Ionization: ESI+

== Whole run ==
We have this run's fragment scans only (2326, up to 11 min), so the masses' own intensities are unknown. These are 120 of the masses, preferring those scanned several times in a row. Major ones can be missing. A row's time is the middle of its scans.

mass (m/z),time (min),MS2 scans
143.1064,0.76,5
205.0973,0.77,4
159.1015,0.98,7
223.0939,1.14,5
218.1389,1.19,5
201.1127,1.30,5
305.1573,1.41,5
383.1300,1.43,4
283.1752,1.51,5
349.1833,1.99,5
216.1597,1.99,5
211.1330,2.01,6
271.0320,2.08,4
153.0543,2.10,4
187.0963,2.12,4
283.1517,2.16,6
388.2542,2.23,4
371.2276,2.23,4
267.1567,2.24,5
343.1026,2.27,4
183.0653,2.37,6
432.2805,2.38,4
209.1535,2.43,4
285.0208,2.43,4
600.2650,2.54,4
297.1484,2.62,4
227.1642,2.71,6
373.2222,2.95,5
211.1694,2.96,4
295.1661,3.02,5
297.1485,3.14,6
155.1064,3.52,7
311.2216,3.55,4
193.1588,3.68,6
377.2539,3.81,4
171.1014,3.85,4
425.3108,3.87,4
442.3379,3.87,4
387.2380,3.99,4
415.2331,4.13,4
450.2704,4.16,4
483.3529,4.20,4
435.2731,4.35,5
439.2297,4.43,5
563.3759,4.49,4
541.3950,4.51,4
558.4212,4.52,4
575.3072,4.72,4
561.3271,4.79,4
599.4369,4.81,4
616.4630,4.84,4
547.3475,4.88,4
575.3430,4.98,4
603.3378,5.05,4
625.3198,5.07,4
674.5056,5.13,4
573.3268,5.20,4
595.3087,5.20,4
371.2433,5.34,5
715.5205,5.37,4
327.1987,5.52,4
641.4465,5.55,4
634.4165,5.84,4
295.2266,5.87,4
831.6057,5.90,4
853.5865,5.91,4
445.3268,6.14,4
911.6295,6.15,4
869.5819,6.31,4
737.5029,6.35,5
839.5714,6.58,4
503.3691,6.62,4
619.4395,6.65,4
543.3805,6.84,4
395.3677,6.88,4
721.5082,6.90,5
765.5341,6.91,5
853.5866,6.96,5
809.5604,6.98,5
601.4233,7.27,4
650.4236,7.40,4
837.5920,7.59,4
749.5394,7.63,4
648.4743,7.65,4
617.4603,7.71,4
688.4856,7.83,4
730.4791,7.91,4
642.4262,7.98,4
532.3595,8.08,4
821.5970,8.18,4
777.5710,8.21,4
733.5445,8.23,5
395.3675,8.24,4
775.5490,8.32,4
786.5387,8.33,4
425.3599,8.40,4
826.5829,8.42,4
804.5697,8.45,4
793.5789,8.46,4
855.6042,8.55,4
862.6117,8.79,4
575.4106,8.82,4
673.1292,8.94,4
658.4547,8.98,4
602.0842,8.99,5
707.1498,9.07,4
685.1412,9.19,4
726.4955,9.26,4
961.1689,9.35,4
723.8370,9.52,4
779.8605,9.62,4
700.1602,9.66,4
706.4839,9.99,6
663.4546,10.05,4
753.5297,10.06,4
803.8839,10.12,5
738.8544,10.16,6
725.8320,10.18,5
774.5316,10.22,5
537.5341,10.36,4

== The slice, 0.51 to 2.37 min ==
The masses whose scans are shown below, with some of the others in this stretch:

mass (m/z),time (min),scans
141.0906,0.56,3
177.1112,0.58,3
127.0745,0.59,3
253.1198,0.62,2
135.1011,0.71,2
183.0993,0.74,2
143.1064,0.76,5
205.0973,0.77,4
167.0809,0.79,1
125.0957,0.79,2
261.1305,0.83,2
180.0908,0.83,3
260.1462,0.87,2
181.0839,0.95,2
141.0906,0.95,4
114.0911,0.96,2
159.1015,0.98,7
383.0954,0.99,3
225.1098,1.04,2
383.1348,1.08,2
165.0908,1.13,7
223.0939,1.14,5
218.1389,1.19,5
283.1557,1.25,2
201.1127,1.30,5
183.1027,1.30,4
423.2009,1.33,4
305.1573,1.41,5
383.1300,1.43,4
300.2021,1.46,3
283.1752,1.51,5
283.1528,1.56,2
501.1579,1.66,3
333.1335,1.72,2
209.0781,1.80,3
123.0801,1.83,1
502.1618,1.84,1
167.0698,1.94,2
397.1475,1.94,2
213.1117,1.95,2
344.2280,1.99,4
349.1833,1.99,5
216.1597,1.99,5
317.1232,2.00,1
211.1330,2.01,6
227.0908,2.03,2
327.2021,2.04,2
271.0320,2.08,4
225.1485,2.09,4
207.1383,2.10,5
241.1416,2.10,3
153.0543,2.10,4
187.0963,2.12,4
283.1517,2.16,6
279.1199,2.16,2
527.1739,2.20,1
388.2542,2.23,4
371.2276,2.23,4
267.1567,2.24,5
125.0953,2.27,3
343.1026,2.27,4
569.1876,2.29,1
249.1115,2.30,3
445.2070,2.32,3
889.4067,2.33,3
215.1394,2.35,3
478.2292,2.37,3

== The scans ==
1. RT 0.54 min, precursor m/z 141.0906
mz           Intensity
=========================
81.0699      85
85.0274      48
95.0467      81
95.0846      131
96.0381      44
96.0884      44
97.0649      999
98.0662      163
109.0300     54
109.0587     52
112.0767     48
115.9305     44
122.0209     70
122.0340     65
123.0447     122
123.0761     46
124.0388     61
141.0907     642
Composition C8H13O2+; not identified further. Estimated probability 0.97.
Peak formulas, by exact mass:
81.0699 C6H9+ (loss of C2H4O2)
85.0274 C4H5O2+ (loss of C4H8)
95.0846 C7H11+ (loss of CH2O2)
97.0649 C6H9O+ (loss of C2H4O)
141.0907 C8H13O2+ precursor

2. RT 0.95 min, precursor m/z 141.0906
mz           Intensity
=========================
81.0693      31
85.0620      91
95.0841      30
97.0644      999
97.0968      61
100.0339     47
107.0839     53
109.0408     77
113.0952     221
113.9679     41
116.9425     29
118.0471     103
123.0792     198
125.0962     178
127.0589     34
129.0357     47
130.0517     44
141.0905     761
Composition C8H13O2+; not identified further. This scan alone may not settle the call. Estimated probability 0.97.
Peak formulas, by exact mass:
97.0644 C6H9O+ (loss of C2H4O)
113.0952 C7H13O+ (loss of CO)
123.0792 C8H11O+ (loss of H2O)
141.0905 C8H13O2+ precursor

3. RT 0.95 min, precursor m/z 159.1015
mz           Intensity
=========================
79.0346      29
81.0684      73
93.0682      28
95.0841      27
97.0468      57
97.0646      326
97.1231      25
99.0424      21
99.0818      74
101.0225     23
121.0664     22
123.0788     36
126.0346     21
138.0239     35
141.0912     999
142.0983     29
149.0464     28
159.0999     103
C8H15O3+; most likely C8H14O3 as [M+H]+. No structure assigned. This scan alone may not settle the call. Estimated probability 0.81.
Peak formulas, by exact mass:
97.0646 C6H9O+ (loss of C2H6O2)
141.0912 C8H13O2+ (loss of H2O)
159.0999 C8H15O3+ precursor

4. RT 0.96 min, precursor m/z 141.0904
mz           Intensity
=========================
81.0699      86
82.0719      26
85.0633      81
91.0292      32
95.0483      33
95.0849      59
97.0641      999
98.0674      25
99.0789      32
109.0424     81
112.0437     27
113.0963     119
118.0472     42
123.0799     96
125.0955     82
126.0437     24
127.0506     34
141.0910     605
Comes out with scan 3, and the two masses fit one molecule, C8H14O3, as [M+H]+ there and [M+H-H2O]+ here. That would make the ion C8H13O2+.
Peak formulas, by exact mass:
81.0699 C6H9+ (loss of C2H4O2)
95.0849 C7H11+ (loss of CH2O2)
97.0641 C6H9O+ (loss of C2H4O)
113.0963 C7H13O+ (loss of CO)
123.0799 C8H11O+ (loss of H2O)
141.0910 C8H13O2+ precursor

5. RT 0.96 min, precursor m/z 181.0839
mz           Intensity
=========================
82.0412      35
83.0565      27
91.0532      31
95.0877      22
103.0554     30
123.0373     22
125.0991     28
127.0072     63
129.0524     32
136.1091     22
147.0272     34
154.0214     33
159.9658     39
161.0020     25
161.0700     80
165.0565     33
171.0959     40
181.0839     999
Appears at about the same time as scan 3, and the two masses fit one molecule, C8H14O3, as [M+H]+ there and [M+Na]+ here. So this ion is probably C8H14NaO3+.

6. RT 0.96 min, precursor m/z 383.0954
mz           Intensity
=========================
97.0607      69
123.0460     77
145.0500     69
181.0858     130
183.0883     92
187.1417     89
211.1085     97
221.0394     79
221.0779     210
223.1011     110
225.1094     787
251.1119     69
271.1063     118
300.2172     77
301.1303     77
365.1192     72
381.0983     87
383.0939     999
Tentative composition C15H20NaO10+. Another ion of the same compound would help confirm this.

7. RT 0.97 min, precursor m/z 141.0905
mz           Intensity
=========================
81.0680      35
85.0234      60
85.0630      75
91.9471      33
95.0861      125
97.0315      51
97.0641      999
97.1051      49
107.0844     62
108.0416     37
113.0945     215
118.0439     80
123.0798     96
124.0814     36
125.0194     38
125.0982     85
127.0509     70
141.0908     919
Appears at about the same time as scan 3, and together they fit one molecule, C8H14O3, as [M+H]+ there and [M+H-H2O]+ here. The ion is then C8H13O2+.
Peak formulas, by exact mass:
95.0861 C7H11+ (loss of CH2O2)
97.0641 C6H9O+ (loss of C2H4O)
123.0798 C8H11O+ (loss of H2O)
141.0908 C8H13O2+ precursor

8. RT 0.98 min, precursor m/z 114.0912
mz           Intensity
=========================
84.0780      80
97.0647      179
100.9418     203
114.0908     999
Composition C6H12NO+; not identified further.

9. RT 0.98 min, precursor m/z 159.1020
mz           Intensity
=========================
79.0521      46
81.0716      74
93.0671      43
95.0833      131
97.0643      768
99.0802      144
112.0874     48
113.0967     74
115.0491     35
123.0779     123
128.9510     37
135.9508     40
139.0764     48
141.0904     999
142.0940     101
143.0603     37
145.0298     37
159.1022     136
C8H15O3+; most likely C8H14O3 as [M+H]+. No structure assigned. This scan alone may not settle the call. Estimated probability 0.82.
Peak formulas, by exact mass:
97.0643 C6H9O+ (loss of C2H6O2)
99.0802 C6H11O+ (loss of C2H4O2)
113.0967 C7H13O+ (loss of CH2O2)
141.0904 C8H13O2+ (loss of H2O)
159.1022 C8H15O3+ precursor

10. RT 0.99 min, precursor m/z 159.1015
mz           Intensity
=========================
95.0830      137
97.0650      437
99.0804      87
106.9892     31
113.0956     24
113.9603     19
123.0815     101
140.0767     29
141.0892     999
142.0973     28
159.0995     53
Composition C8H15O3+; not identified further. This scan alone may not settle the call.

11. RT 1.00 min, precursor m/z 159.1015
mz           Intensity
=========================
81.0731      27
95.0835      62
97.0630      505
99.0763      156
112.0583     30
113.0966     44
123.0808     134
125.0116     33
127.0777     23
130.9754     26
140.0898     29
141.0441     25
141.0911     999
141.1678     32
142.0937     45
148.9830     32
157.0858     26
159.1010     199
C8H15O3+; most likely C8H14O3 as [M+H]+. No structure assigned. This scan alone may not settle the call. Estimated probability 0.82.
Peak formulas, by exact mass:
113.0966 C7H13O+ (loss of CH2O2)
123.0808 C8H11O+ (loss of 2 H2O)
141.0911 C8H13O2+ (loss of H2O)
159.1010 C8H15O3+ precursor

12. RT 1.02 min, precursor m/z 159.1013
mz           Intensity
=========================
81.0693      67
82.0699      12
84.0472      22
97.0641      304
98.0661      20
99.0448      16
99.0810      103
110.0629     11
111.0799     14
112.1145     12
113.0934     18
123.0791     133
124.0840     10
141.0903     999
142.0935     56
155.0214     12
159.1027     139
C8H15O3+; most likely C8H14O3 as [M+H]+. No structure assigned. This scan alone may not settle the call. Estimated probability 0.82.
Peak formulas, by exact mass:
81.0693 C6H9+ (loss of C2H6O3)
97.0641 C6H9O+ (loss of C2H6O2)
99.0810 C6H11O+ (loss of C2H4O2)
123.0791 C8H11O+ (loss of 2 H2O)
141.0903 C8H13O2+ (loss of H2O)
159.1027 C8H15O3+ precursor

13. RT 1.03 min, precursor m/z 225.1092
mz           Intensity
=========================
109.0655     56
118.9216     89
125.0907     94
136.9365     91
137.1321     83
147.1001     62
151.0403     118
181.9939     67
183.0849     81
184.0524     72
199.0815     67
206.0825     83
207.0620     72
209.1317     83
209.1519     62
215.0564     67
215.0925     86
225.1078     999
Tentative composition C10H18NaO4+. This scan alone may not settle the call.

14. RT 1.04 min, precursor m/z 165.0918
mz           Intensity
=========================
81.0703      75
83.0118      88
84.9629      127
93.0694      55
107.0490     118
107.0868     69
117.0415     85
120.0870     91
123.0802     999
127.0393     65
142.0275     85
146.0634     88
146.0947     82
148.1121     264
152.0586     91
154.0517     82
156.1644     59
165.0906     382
Tentative composition C10H13O2+. This scan alone may not settle the call. Estimated probability 0.52.
Peak formulas, by exact mass:
81.0703 C6H9+ (loss of C4H4O2)
83.0118 C4H3O2+ (loss of C6H10)
93.0694 C7H9+ (loss of C3H4O2)
107.0490 C7H7O+ (loss of C3H6O)
123.0802 C8H11O+ (loss of C2H2O)
165.0906 C10H13O2+ precursor

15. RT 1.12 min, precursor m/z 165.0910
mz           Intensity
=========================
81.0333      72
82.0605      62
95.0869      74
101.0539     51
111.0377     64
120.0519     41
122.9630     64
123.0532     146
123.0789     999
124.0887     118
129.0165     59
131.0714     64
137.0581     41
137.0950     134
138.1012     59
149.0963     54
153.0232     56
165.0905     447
Composition C10H13O2+; not identified further. This scan alone may not settle the call. Some main peaks are unassigned, so the spectrum may be mixed.

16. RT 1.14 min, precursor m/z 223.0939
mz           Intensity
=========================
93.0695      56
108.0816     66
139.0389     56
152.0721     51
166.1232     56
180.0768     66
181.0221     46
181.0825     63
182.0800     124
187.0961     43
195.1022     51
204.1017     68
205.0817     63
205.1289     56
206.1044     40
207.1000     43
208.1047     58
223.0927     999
Tentative composition C10H16NaO4+. This scan alone may not settle the call.

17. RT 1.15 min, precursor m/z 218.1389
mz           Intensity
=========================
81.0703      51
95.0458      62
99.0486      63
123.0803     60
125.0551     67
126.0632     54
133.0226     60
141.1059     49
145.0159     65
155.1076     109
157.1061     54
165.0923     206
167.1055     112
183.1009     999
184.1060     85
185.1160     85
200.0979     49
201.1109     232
C10H20NO4+; most likely C10H16O4 as [M+NH4]+. No structure assigned. This scan alone may not settle the call. Estimated probability 0.92.
Peak formulas, by exact mass:
81.0703 C6H9+
123.0803 C8H11O+
183.1009 C10H15O3+ (loss of H2O + NH3)
201.1109 C10H17O4+ (loss of NH3)
Structure candidates for C10H16O4 [M+NH4]+, most likely first:
6,9-dioxo-decanoic acid, CC(=O)CCC(=O)CCCCC(=O)O (6%)
2-[1-(carboxymethyl)cyclohexyl]acetic acid, O=C(O)CC1(CC(=O)O)CCCCC1 (4%)
CC12CCC3(C)C(C)(OOC3(C)O1)O2 (3%)
other (87%)

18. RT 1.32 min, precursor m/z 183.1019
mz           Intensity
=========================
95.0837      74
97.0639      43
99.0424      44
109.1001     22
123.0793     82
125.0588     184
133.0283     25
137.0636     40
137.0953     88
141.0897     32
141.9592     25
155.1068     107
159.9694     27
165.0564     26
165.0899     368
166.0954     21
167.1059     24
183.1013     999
Composition C10H15O3+; not identified further. Estimated probability 1.00.
Peak formulas, by exact mass:
97.0639 C6H9O+ (loss of C4H6O2)
109.1001 C8H13+ (loss of C2H2O3)
123.0793 C8H11O+ (loss of C2H4O2)
125.0588 C7H9O2+ (loss of C3H6O)
137.0953 C9H13O+ (loss of CH2O2)
141.0897 C8H13O2+ (loss of C2H2O)
155.1068 C9H15O2+ (loss of CO)
165.0899 C10H13O2+ (loss of H2O)
183.1013 C10H15O3+ precursor

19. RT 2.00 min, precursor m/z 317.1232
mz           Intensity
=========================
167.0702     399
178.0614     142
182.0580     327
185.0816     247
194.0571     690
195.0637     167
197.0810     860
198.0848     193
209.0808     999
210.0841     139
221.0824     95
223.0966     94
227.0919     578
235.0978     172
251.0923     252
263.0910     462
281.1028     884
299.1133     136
C14H21O8+; most likely C14H20O8 as [M+H]+. No structure assigned. Estimated probability 0.99.
Peak formulas, by exact mass:
167.0702 C9H11O3+
178.0614 C10H10O3+•
194.0571 C10H10O4+•
195.0637 C10H11O4+
197.0810 C10H13O4+
209.0808 C11H13O4+
223.0966 C12H15O4+ (loss of C2H6O4)
263.0910 C14H15O5+ (loss of 3 H2O)

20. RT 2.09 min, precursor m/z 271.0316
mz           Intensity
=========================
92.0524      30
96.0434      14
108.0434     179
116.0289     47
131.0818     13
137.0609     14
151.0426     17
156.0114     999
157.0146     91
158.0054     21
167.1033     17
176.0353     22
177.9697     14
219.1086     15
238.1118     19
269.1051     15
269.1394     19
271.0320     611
C9H10N4O2S2, seen as [M+H]+. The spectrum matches sulfamethizole, O=S(=O)(Nc1nnc(C)s1)c1ccc(N)cc1 (MSI level 2).
Peak formulas, by exact mass:
108.0434 C6H6NO+
156.0114 C6H6NO2S+ from *S(=O)(=O)c1ccc(N)cc1
271.0320 C9H11N4O2S2+ precursor

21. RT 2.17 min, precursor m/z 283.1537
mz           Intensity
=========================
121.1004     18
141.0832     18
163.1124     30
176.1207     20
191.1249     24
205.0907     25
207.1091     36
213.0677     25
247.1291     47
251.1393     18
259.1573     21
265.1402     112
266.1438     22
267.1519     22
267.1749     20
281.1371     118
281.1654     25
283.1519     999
Tentative composition C15H23O5+.

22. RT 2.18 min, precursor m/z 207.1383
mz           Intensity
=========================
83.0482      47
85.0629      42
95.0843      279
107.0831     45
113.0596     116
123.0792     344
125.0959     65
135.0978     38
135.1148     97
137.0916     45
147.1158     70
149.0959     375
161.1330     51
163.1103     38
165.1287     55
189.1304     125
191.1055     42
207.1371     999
Composition C13H19O2+; not identified further. This scan alone may not settle the call. Estimated probability 0.98.
Peak formulas, by exact mass:
83.0482 C5H7O+
95.0843 C7H11+
113.0596 C6H9O2+ (loss of C7H10)
123.0792 C8H11O+ (loss of C5H8O)
125.0959 C8H13O+ (loss of C5H6O)
147.1158 C11H15+ (loss of C2H4O2)
149.0959 C10H13O+ (loss of C3H6O)
163.1103 C11H15O+ (loss of C2H4O)
191.1055 C12H15O2+ (loss of CH4)
207.1371 C13H19O2+ precursor

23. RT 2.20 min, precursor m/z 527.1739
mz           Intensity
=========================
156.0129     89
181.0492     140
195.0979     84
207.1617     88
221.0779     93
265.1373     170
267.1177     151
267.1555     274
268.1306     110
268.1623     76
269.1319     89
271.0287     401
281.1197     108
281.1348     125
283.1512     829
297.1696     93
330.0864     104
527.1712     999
Tentative composition C22H32NaO13+. This scan alone may not settle the call. Estimated probability 0.81.
Peak formulas, by exact mass:
181.0492 C9H9O4+
195.0979 C9H16NaO3+
221.0779 C10H14NaO4+
267.1555 C13H24NaO4+
268.1306 C14H20O5+•
269.1319 C21H17+
271.0287 C7H11O11+
281.1348 C13H22NaO5+
283.1512 C13H24NaO5+
297.1696 C16H25O5+
527.1712 C22H32NaO13+ precursor

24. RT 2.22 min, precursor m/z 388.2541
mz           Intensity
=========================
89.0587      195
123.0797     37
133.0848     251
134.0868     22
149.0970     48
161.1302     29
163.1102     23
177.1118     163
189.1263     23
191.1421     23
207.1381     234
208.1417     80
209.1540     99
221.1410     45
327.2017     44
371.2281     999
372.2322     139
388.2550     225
[M+NH4]+ of C16H34O9, probably Octaethylene glycol, OCCOCCOCCOCCOCCOCCOCCOCCO. Estimated probability 0.85.
Peak formulas, by exact mass:
89.0587 C4H9O2+ from *CCOCCO
133.0848 C6H13O3+ from *CCOCCOCCO
177.1118 C8H17O4+ from *CCOCCOCCOCCO
207.1381 C13H19O2+
327.2017 C14H31O8+ from *OCCOCCOCCOCCOCCOCCOCCO
371.2281 C16H35O9+ (loss of NH3)
388.2550 C16H38NO9+ precursor
Structure candidates for C16H34O9 [M+NH4]+, most likely first:
Octaethylene glycol, OCCOCCOCCOCCOCCOCCOCCOCCO (85%)
other (15%)

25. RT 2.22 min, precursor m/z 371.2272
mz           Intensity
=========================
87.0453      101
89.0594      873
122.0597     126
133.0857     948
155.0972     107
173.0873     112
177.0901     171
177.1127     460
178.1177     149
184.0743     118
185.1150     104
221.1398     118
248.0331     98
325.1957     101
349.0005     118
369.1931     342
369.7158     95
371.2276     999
Comes out with scan 24, and the two masses fit one molecule, C16H34O9, as [M+NH4]+ there and [M+H]+ here. That would make the ion C16H35O9+.

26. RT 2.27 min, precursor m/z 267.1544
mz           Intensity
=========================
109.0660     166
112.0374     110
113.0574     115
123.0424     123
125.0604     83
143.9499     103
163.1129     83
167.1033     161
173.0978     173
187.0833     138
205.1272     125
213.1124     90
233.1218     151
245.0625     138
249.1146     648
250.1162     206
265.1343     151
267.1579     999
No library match. No formula scored well.

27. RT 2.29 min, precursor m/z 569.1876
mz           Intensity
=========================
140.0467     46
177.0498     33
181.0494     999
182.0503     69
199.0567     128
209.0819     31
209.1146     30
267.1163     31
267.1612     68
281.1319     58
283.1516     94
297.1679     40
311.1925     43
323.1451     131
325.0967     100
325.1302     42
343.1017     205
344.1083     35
C26H33O14+; most likely C26H32O14 as [M+H]+. No structure assigned. Estimated probability 0.78.
Peak formulas, by exact mass:
181.0494 C9H9O4+
281.1319 C22H17+
343.1017 C15H19O9+
Structure candidates for C26H34O15 [M+H-H2O]+, most likely first:
COc1cc(C(=O)OCC2OC(OC(CO)C(O)c3cc(OC)c(O)c(OC)c3)C(O)C(O)C2O)cc(OC)c1O (13%)
other (87%)

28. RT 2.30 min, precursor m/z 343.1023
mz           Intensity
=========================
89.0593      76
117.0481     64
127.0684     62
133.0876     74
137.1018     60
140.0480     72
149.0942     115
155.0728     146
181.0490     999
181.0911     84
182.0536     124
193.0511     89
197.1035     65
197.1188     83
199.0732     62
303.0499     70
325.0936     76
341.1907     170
Tentative composition C15H19O9+. Estimated probability 0.82.
Peak formulas, by exact mass:
89.0593 C4H9O2+
181.0490 C9H9O4+

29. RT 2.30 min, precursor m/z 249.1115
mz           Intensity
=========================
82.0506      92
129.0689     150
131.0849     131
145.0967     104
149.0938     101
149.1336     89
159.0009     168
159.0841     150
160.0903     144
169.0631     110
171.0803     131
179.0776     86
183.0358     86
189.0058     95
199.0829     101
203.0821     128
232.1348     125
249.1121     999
Composition C14H17O4+; not identified further. This scan alone may not settle the call.

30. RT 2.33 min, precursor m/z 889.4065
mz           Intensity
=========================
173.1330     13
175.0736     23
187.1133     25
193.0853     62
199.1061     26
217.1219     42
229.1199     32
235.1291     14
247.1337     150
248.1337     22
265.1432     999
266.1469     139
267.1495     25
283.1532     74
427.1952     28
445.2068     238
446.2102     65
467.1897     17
Tentative composition C42H65O20+. Estimated probability 0.68.
Peak formulas, by exact mass:
193.0853 C11H13O3+
217.1219 C14H17O2+
265.1432 C15H21O4+
283.1532 C15H23O5+
445.2068 C21H33O10+

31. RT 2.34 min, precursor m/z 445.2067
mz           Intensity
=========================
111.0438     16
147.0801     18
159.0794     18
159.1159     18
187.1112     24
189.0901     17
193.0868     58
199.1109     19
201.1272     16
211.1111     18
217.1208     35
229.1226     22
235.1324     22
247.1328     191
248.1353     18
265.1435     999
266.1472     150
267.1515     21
C21H32O10, [M+H]+, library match (level 2). SMILES CC(C=CC1(O)C2(C)COC1(C)CC(OC1OC(CO)C(O)C(O)C1O)C2)=CC(=O)O A positional isomer or stereoisomer could give the same spectrum.
Peak formulas, by exact mass:
111.0438 C6H7O2+
187.1112 C13H15O+
199.1109 C14H15O+
211.1111 C15H15O+
217.1208 C14H17O2+
229.1226 C15H17O2+
235.1324 C14H19O3+
247.1328 C15H19O3+
265.1435 C15H21O4+

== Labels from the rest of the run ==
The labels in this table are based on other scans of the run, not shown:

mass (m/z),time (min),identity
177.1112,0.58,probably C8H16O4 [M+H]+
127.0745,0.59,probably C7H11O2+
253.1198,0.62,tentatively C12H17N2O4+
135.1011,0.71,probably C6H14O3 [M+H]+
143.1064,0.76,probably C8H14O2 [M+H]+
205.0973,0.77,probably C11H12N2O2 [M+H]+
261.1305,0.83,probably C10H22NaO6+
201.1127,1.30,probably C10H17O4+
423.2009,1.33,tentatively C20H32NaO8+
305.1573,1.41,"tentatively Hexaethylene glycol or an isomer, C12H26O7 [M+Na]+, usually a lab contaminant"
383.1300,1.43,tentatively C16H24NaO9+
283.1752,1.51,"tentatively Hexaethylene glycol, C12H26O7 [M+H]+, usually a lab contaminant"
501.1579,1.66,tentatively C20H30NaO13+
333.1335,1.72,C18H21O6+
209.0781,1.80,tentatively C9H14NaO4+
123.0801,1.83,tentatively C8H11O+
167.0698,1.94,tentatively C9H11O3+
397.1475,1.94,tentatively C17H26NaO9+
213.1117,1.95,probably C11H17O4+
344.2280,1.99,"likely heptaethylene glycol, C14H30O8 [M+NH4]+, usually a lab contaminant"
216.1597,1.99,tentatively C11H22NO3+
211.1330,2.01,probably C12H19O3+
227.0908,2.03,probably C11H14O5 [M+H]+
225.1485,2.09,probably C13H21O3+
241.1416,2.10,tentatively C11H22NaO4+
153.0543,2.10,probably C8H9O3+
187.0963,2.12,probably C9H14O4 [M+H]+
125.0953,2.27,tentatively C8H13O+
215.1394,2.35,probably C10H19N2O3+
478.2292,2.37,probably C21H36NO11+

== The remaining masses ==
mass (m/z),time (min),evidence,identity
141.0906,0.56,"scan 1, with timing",probably [M+H-2H2O]+ of the molecule that gives 177.1112 (C8H16O4)
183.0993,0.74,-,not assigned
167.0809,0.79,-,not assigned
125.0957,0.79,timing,probably [M+H-H2O]+ of the molecule that gives 143.1064 (C8H14O2)
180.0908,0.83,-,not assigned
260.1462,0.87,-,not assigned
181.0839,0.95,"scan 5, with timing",probably [M+Na]+ of the molecule that gives 159.1015 (C8H14O3)
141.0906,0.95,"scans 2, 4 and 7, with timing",probably [M+H-H2O]+ of the molecule that gives 159.1015 (C8H14O3)
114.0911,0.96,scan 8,probably C6H12NO+
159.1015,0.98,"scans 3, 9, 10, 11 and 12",probably C8H14O3 [M+H]+
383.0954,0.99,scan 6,tentatively C15H20NaO10+
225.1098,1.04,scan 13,tentatively C10H18NaO4+
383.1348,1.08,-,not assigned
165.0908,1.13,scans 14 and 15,tentatively C10H13O2+
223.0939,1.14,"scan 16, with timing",probably [M+Na]+ of the molecule that gives 218.1389 (C10H16O4)
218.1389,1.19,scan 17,probably C10H16O4 [M+NH4]+
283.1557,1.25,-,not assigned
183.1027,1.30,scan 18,C10H15O3+
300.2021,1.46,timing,"probably [M+NH4]+ of the molecule that gives 283.1752 (tentatively Hexaethylene glycol), usually a lab contaminant"
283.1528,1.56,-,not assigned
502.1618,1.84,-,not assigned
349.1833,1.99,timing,"probably [M+Na]+ of the molecule that gives 344.2280 (likely heptaethylene glycol), usually a lab contaminant"
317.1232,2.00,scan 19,probably C14H20O8 [M+H]+
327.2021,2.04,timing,"probably [M+H]+ of the molecule that gives 344.2280 (likely heptaethylene glycol), usually a lab contaminant"
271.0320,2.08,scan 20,"putatively sulfamethizole, C9H10N4O2S2 [M+H]+, often an added standard"
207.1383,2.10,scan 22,probably C13H19O2+
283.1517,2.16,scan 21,tentatively C15H23O5+
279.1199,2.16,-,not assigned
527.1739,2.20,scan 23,tentatively C22H32NaO13+
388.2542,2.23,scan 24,"likely Octaethylene glycol, C16H34O9 [M+NH4]+, usually a lab contaminant"
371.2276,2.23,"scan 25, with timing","probably [M+H]+ of the molecule that gives 388.2542 (likely Octaethylene glycol), usually a lab contaminant"
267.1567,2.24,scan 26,not assigned
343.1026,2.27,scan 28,tentatively C15H19O9+
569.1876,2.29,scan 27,probably C26H32O14 [M+H]+
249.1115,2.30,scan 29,probably C14H17O4+
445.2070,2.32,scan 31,"putatively CC(C=CC1(O)C2(C)COC1(C)CC(OC1OC(CO)C(O)C(O)C1O)C2)=CC(=O)O or an isomer, C21H32O10 [M+H]+"
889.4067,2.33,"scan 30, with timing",probably [2M+H]+ of the molecule that gives 445.2070 (C21H32O10)

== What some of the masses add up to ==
- At 0.58 min, 2 masses probably come from one molecule, C8H16O4: 177.1112 [M+H]+ and 141.0906 [M+H-2H2O]+.
- At 0.76 min, 2 masses probably come from one molecule, C8H14O2: 143.1064 [M+H]+ and 125.0957 [M+H-H2O]+.
- At 0.98 min, 3 masses probably come from one molecule, C8H14O3: 159.1015 [M+H]+, 181.0839 [M+Na]+ and 141.0906 [M+H-H2O]+.
- At 1.19 min, 2 masses probably come from one molecule, C10H16O4: 218.1389 [M+NH4]+ and 223.0939 [M+Na]+.
- At 1.51 min, 2 masses probably come from one molecule, tentatively Hexaethylene glycol (C12H26O7), usually a lab contaminant: 283.1752 [M+H]+ and 300.2021 [M+NH4]+.
- At 1.99 min, 3 masses probably come from one molecule, likely heptaethylene glycol (C14H30O8), usually a lab contaminant: 344.2280 [M+NH4]+, 327.2021 [M+H]+ and 349.1833 [M+Na]+.
- At 2.23 min, 2 masses probably come from one molecule, likely Octaethylene glycol (C16H34O9), usually a lab contaminant: 388.2542 [M+NH4]+ and 371.2276 [M+H]+.
- At 2.32 min, 2 masses probably come from one molecule, putatively CC(C=CC1(O)C2(C)COC1(C)CC(OC1OC(CO)C(O)C(O)C1O)C2)=CC(=O)O or an isomer (C21H32O10): 445.2070 [M+H]+ and 889.4067 [2M+H]+.